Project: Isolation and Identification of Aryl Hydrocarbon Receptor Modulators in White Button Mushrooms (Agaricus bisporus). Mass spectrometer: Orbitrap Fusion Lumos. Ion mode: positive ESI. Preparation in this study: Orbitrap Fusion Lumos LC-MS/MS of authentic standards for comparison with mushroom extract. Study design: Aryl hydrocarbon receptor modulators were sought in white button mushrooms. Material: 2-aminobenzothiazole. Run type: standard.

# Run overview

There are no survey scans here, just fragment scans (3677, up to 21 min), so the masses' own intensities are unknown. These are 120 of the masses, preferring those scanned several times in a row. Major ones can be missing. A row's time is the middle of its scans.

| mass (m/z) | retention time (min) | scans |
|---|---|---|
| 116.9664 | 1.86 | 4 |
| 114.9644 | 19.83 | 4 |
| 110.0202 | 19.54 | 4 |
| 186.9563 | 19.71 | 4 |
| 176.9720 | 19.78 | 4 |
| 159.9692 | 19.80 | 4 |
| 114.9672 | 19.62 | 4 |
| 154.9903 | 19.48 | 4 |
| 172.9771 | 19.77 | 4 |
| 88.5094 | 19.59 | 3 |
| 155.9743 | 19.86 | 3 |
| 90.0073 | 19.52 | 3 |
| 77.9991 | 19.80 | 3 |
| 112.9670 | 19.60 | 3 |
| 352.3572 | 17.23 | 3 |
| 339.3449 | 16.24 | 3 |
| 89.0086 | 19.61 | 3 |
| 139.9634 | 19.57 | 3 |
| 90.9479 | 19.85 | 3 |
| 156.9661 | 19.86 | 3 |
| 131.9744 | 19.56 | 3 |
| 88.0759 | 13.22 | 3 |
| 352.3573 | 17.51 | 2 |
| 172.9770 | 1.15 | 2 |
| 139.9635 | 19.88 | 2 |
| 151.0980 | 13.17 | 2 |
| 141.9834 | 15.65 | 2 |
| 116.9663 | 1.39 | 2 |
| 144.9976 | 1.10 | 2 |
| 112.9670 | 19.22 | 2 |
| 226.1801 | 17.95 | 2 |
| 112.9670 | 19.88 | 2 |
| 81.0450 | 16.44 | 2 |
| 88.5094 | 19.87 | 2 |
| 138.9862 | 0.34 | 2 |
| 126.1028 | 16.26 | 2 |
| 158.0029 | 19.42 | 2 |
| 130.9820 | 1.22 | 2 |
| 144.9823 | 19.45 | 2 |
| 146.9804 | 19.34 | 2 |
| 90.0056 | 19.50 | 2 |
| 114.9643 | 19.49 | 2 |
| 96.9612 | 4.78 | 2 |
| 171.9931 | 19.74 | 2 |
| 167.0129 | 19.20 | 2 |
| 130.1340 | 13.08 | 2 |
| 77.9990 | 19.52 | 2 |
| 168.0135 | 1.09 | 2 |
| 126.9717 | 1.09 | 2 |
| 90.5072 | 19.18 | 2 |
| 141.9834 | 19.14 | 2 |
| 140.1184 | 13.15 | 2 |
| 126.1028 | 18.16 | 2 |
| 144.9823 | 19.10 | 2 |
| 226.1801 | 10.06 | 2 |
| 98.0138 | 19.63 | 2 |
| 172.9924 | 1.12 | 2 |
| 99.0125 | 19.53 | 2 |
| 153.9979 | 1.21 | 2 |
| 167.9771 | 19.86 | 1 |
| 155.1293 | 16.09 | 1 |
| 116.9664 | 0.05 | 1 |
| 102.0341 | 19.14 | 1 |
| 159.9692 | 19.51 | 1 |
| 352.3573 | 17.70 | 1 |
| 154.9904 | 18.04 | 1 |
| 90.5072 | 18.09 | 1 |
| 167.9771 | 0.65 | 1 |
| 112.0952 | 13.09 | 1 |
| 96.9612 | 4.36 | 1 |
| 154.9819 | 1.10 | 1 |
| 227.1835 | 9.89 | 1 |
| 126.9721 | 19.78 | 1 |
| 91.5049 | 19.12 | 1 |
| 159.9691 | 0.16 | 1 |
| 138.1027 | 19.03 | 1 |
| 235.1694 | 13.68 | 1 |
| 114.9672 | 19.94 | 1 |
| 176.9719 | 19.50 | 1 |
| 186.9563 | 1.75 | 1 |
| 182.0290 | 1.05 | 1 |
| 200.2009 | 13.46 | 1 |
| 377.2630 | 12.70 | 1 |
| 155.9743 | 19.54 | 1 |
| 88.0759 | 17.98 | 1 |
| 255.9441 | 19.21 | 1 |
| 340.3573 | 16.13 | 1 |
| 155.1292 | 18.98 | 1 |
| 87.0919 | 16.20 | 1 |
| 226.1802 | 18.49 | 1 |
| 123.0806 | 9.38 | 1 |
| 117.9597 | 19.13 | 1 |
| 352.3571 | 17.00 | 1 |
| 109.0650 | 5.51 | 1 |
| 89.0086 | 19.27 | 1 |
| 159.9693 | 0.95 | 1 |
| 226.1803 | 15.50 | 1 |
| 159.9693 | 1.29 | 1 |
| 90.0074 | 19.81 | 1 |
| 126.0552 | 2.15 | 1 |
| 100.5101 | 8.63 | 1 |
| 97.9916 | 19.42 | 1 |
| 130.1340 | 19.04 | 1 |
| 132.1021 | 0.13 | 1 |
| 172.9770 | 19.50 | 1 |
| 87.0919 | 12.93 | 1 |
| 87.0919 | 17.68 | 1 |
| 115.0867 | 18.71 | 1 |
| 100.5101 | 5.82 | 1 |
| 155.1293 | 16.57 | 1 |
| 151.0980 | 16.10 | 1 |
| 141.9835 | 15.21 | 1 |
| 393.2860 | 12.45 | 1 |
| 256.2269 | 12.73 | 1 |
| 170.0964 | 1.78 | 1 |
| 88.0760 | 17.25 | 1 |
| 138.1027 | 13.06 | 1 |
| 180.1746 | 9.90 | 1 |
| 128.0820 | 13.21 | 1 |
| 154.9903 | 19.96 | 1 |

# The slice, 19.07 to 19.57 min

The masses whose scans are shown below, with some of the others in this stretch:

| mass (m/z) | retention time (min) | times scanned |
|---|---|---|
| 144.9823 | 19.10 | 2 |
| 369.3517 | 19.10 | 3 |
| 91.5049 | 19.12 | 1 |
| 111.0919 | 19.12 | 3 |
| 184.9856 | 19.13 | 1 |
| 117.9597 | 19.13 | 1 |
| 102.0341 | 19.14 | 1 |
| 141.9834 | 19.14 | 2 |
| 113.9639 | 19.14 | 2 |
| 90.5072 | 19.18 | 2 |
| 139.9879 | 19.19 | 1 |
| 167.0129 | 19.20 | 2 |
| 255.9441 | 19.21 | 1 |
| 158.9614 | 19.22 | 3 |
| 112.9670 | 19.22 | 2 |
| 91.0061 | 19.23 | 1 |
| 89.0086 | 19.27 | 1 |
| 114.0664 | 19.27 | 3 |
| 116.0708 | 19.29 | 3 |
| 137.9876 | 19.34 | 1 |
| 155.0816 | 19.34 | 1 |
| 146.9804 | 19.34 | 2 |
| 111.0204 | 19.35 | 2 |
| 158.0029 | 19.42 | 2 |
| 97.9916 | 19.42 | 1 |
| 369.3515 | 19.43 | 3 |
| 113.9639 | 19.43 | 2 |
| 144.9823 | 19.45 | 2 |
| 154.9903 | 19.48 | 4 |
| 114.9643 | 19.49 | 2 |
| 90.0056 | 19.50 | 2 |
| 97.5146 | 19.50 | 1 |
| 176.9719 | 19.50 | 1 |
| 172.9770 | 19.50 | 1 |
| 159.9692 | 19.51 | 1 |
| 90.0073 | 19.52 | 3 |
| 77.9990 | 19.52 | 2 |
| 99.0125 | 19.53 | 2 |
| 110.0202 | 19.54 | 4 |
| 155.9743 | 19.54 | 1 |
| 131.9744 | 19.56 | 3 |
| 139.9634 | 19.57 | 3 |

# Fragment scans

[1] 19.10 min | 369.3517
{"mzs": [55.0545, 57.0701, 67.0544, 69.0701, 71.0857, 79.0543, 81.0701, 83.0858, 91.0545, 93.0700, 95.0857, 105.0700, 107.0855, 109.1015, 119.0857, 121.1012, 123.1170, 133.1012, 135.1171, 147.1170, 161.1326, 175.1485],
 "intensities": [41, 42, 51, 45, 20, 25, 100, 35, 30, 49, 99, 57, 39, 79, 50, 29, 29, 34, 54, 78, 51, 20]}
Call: The ion is C27H45+. Estimated probability 1.00. Class: Steroids and steroid derivatives.

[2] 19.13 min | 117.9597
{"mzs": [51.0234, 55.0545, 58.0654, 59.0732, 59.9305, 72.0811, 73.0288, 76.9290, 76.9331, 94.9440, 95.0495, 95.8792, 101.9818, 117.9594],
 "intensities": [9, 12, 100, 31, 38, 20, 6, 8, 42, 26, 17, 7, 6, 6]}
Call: Unknown.

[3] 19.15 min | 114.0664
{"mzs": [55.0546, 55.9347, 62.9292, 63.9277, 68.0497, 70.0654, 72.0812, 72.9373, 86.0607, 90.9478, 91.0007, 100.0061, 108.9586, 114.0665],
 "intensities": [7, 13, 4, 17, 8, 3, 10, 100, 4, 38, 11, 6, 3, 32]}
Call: Ion formula probably C4H8N3O+. This scan alone may not settle the call. Much of the strong signal is not assigned to this ion.

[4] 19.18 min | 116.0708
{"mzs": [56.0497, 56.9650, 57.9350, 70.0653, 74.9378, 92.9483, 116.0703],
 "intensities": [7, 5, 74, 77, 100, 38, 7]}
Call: Precursor loses CH2O2 to 70.0653. Fragment formulas: 70.0653 C4H8N+, 56.0497 C3H6N+. The ion is C5H10NO2+. Much of the strong signal is not assigned to this ion.

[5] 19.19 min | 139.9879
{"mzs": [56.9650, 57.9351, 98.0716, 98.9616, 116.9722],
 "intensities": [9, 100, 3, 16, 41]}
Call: Reads as inorganic or metal-containing ion. Estimated probability 0.80.

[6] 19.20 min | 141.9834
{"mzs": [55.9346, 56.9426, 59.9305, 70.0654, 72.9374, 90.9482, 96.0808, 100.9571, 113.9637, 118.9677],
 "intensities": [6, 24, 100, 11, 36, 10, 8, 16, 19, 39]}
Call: Reads as inorganic or metal-containing ion. Estimated probability 0.80.

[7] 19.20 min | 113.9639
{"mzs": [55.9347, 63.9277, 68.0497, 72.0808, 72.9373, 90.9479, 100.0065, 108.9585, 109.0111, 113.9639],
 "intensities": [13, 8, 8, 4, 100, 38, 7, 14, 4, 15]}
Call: Likely iron adduct ion: FeC2H4NO+. Estimated probability 0.97.

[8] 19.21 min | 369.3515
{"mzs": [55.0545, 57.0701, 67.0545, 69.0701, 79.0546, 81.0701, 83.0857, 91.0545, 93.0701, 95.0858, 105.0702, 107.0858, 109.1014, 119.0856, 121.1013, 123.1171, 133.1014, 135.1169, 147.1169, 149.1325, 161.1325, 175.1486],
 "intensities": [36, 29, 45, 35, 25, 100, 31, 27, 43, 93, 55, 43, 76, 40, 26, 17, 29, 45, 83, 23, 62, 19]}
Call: Fragments: 161.1325 C12H17+, 147.1169 C11H15+, 109.1014 C8H13+, 105.0702 C8H9+, 95.0858 C7H11+, 81.0701 C6H9+. The ion is C27H45+. Estimated probability 1.00. Class: Steroids and steroid derivatives.

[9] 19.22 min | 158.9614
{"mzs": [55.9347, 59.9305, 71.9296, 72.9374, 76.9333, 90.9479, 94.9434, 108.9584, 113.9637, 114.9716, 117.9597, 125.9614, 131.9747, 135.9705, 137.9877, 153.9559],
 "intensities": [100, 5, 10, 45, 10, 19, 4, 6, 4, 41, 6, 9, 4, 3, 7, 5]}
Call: Reads as salt cluster ion. Estimated probability 0.80.

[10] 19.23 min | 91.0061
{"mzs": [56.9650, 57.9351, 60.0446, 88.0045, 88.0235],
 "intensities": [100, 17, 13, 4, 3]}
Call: Reads as inorganic or metal-containing ion. Estimated probability 0.65.

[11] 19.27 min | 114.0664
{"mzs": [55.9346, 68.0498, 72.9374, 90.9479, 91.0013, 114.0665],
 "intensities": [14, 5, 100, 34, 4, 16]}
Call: Ion formula probably C4H8N3O+. This scan alone may not settle the call. Much of the strong signal is not assigned to this ion.

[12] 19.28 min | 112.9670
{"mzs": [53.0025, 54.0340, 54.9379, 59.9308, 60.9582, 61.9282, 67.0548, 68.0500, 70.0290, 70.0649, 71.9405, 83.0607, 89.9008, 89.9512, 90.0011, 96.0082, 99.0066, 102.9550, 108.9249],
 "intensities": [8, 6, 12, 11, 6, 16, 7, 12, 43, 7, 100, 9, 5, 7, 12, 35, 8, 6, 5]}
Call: Reads as inorganic or metal-containing ion. This scan alone may not settle the call. Estimated probability 0.70.

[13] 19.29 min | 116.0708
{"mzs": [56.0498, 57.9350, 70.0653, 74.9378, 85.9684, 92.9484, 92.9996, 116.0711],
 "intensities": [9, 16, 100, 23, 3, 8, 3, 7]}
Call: Precursor loses CH2O2 to 70.0653. [M+H]+ of C5H9NO2; probably Proline, O=C(O)C1CCCN1 or a near isomer. Estimated probability 0.84. Class: Carboxylic acids and derivatives.
Structure candidates for C5H9NO2 [M+H]+, most likely first: Proline, O=C(O)C1CCCN1 0.47; none of these 0.53

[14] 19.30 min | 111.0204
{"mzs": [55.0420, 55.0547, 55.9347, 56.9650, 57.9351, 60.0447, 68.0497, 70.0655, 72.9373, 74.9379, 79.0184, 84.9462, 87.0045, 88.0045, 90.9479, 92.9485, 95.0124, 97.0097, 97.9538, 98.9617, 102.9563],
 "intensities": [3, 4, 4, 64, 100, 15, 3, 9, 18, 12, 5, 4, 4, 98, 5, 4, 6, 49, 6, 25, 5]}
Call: Reads as inorganic or metal-containing ion. Estimated probability 0.80.

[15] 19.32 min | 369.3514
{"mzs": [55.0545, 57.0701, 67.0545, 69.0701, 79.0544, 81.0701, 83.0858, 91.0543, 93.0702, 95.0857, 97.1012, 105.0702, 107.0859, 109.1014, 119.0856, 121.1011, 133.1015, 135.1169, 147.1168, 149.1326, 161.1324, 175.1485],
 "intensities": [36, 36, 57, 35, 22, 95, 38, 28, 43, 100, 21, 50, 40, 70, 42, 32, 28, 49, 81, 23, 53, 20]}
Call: The ion is C27H45+. Estimated probability 1.00. Class: Steroids and steroid derivatives.

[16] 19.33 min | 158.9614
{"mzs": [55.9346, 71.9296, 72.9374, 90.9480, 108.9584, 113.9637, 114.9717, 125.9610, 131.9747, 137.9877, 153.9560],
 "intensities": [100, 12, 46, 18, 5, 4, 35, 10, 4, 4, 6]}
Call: Reads as salt cluster ion. Estimated probability 0.80.

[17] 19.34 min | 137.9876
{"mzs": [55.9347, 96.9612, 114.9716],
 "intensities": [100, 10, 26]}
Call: Reads as inorganic or metal-containing ion. Estimated probability 0.80.

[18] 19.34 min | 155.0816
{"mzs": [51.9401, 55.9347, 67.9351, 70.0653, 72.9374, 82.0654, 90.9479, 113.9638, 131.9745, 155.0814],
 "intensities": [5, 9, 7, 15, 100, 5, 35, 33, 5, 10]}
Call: Ion formula probably C7H11N2O2+. Much of the strong signal is not assigned to this ion.

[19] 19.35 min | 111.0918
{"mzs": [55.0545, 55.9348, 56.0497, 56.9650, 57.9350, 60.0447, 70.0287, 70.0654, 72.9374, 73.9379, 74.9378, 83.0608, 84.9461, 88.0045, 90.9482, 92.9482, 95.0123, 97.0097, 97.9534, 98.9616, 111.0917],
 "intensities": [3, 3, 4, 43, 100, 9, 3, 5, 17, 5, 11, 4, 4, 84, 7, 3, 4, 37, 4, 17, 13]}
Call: Ion formula probably C6H11N2+. This spectrum alone may not be enough to confirm it. Much of the strong signal is not assigned to this ion.

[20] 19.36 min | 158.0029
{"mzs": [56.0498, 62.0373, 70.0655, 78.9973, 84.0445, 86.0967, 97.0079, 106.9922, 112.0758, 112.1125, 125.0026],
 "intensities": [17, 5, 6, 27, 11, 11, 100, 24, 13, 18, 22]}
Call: Unknown.

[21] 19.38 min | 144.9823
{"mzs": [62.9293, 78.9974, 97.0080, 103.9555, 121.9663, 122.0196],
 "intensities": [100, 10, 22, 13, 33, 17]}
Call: Reads as inorganic or metal-containing ion. Estimated probability 0.80.

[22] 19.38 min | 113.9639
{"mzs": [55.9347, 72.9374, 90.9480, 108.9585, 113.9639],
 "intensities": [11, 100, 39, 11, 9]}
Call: Reads as inorganic or metal-containing ion. Estimated probability 0.80.

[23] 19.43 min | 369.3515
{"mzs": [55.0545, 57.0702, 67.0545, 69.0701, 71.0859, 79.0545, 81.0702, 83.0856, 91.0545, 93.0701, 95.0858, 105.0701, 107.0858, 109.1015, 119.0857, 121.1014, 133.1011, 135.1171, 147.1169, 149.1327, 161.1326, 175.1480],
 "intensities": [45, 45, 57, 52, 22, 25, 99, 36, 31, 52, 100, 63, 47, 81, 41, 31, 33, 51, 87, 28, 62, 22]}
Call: The ion is C27H45+. Estimated probability 1.00. Class: Steroids and steroid derivatives.

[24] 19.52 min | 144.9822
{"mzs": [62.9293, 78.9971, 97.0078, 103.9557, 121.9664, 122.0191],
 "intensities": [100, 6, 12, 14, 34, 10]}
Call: Reads as inorganic or metal-containing ion. Estimated probability 0.80.

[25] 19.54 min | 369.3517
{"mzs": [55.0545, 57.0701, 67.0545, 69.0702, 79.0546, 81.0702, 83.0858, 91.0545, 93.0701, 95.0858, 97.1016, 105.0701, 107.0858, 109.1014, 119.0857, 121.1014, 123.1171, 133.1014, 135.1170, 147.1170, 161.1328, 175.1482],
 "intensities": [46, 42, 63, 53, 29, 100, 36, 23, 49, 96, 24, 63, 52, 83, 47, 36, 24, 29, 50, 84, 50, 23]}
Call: The ion is C27H45+. Estimated probability 1.00. Class: Steroids and steroid derivatives.

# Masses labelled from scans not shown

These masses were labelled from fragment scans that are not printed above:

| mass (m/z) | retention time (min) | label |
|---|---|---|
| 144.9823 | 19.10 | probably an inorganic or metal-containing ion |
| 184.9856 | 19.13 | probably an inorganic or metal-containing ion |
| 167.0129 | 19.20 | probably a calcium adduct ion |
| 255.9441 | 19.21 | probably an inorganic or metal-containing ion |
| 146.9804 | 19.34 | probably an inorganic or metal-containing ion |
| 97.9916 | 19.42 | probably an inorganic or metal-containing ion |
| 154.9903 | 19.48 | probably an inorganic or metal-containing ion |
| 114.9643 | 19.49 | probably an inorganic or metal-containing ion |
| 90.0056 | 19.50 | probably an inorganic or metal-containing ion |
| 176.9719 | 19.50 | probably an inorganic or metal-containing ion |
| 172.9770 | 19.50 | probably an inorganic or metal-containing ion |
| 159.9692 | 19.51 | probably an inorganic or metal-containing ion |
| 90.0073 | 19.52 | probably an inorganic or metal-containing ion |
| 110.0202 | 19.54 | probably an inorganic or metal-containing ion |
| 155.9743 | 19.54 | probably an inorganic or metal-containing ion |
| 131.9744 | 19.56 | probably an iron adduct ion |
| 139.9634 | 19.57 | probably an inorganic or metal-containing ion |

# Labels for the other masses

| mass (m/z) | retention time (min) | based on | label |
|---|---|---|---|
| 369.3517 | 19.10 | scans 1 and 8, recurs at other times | C27H45+ (perhaps background, or a peak's tail) |
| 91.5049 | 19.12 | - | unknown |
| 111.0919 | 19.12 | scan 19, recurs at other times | tentatively C6H11N2+ (the spectrum may be mixed) (perhaps background, or a peak's tail) |
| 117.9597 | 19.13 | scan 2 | unknown |
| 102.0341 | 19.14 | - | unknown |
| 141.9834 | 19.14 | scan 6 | probably an inorganic or metal-containing ion |
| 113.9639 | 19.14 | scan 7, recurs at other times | probably an iron adduct ion (perhaps background, or a peak's tail) |
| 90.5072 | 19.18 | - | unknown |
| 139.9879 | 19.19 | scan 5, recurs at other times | probably an inorganic or metal-containing ion (perhaps background, or a peak's tail) |
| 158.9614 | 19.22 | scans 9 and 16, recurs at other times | probably a salt cluster ion (perhaps background, or a peak's tail) |
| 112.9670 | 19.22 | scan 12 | probably an inorganic or metal-containing ion |
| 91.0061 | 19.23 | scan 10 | probably an inorganic or metal-containing ion |
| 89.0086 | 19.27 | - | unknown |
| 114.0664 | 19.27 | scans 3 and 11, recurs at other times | tentatively C4H8N3O+ (the spectrum may be mixed) (perhaps background, or a peak's tail) |
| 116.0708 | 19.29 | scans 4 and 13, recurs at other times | likely Proline or an isomer, C5H9NO2 [M+H]+ (perhaps background, or a peak's tail) |
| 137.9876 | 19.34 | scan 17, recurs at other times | probably an inorganic or metal-containing ion (perhaps background, or a peak's tail) |
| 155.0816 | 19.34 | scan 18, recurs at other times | tentatively C7H11N2O2+ (the spectrum may be mixed) (perhaps background, or a peak's tail) |
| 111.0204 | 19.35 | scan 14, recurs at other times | probably an inorganic or metal-containing ion (perhaps background, or a peak's tail) |
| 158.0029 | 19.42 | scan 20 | unknown |
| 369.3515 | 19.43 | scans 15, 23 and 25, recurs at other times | C27H45+ (perhaps background, or a peak's tail) |
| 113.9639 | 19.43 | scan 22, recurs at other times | probably an inorganic or metal-containing ion (perhaps background, or a peak's tail) |
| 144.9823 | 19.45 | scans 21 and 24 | probably an inorganic or metal-containing ion |
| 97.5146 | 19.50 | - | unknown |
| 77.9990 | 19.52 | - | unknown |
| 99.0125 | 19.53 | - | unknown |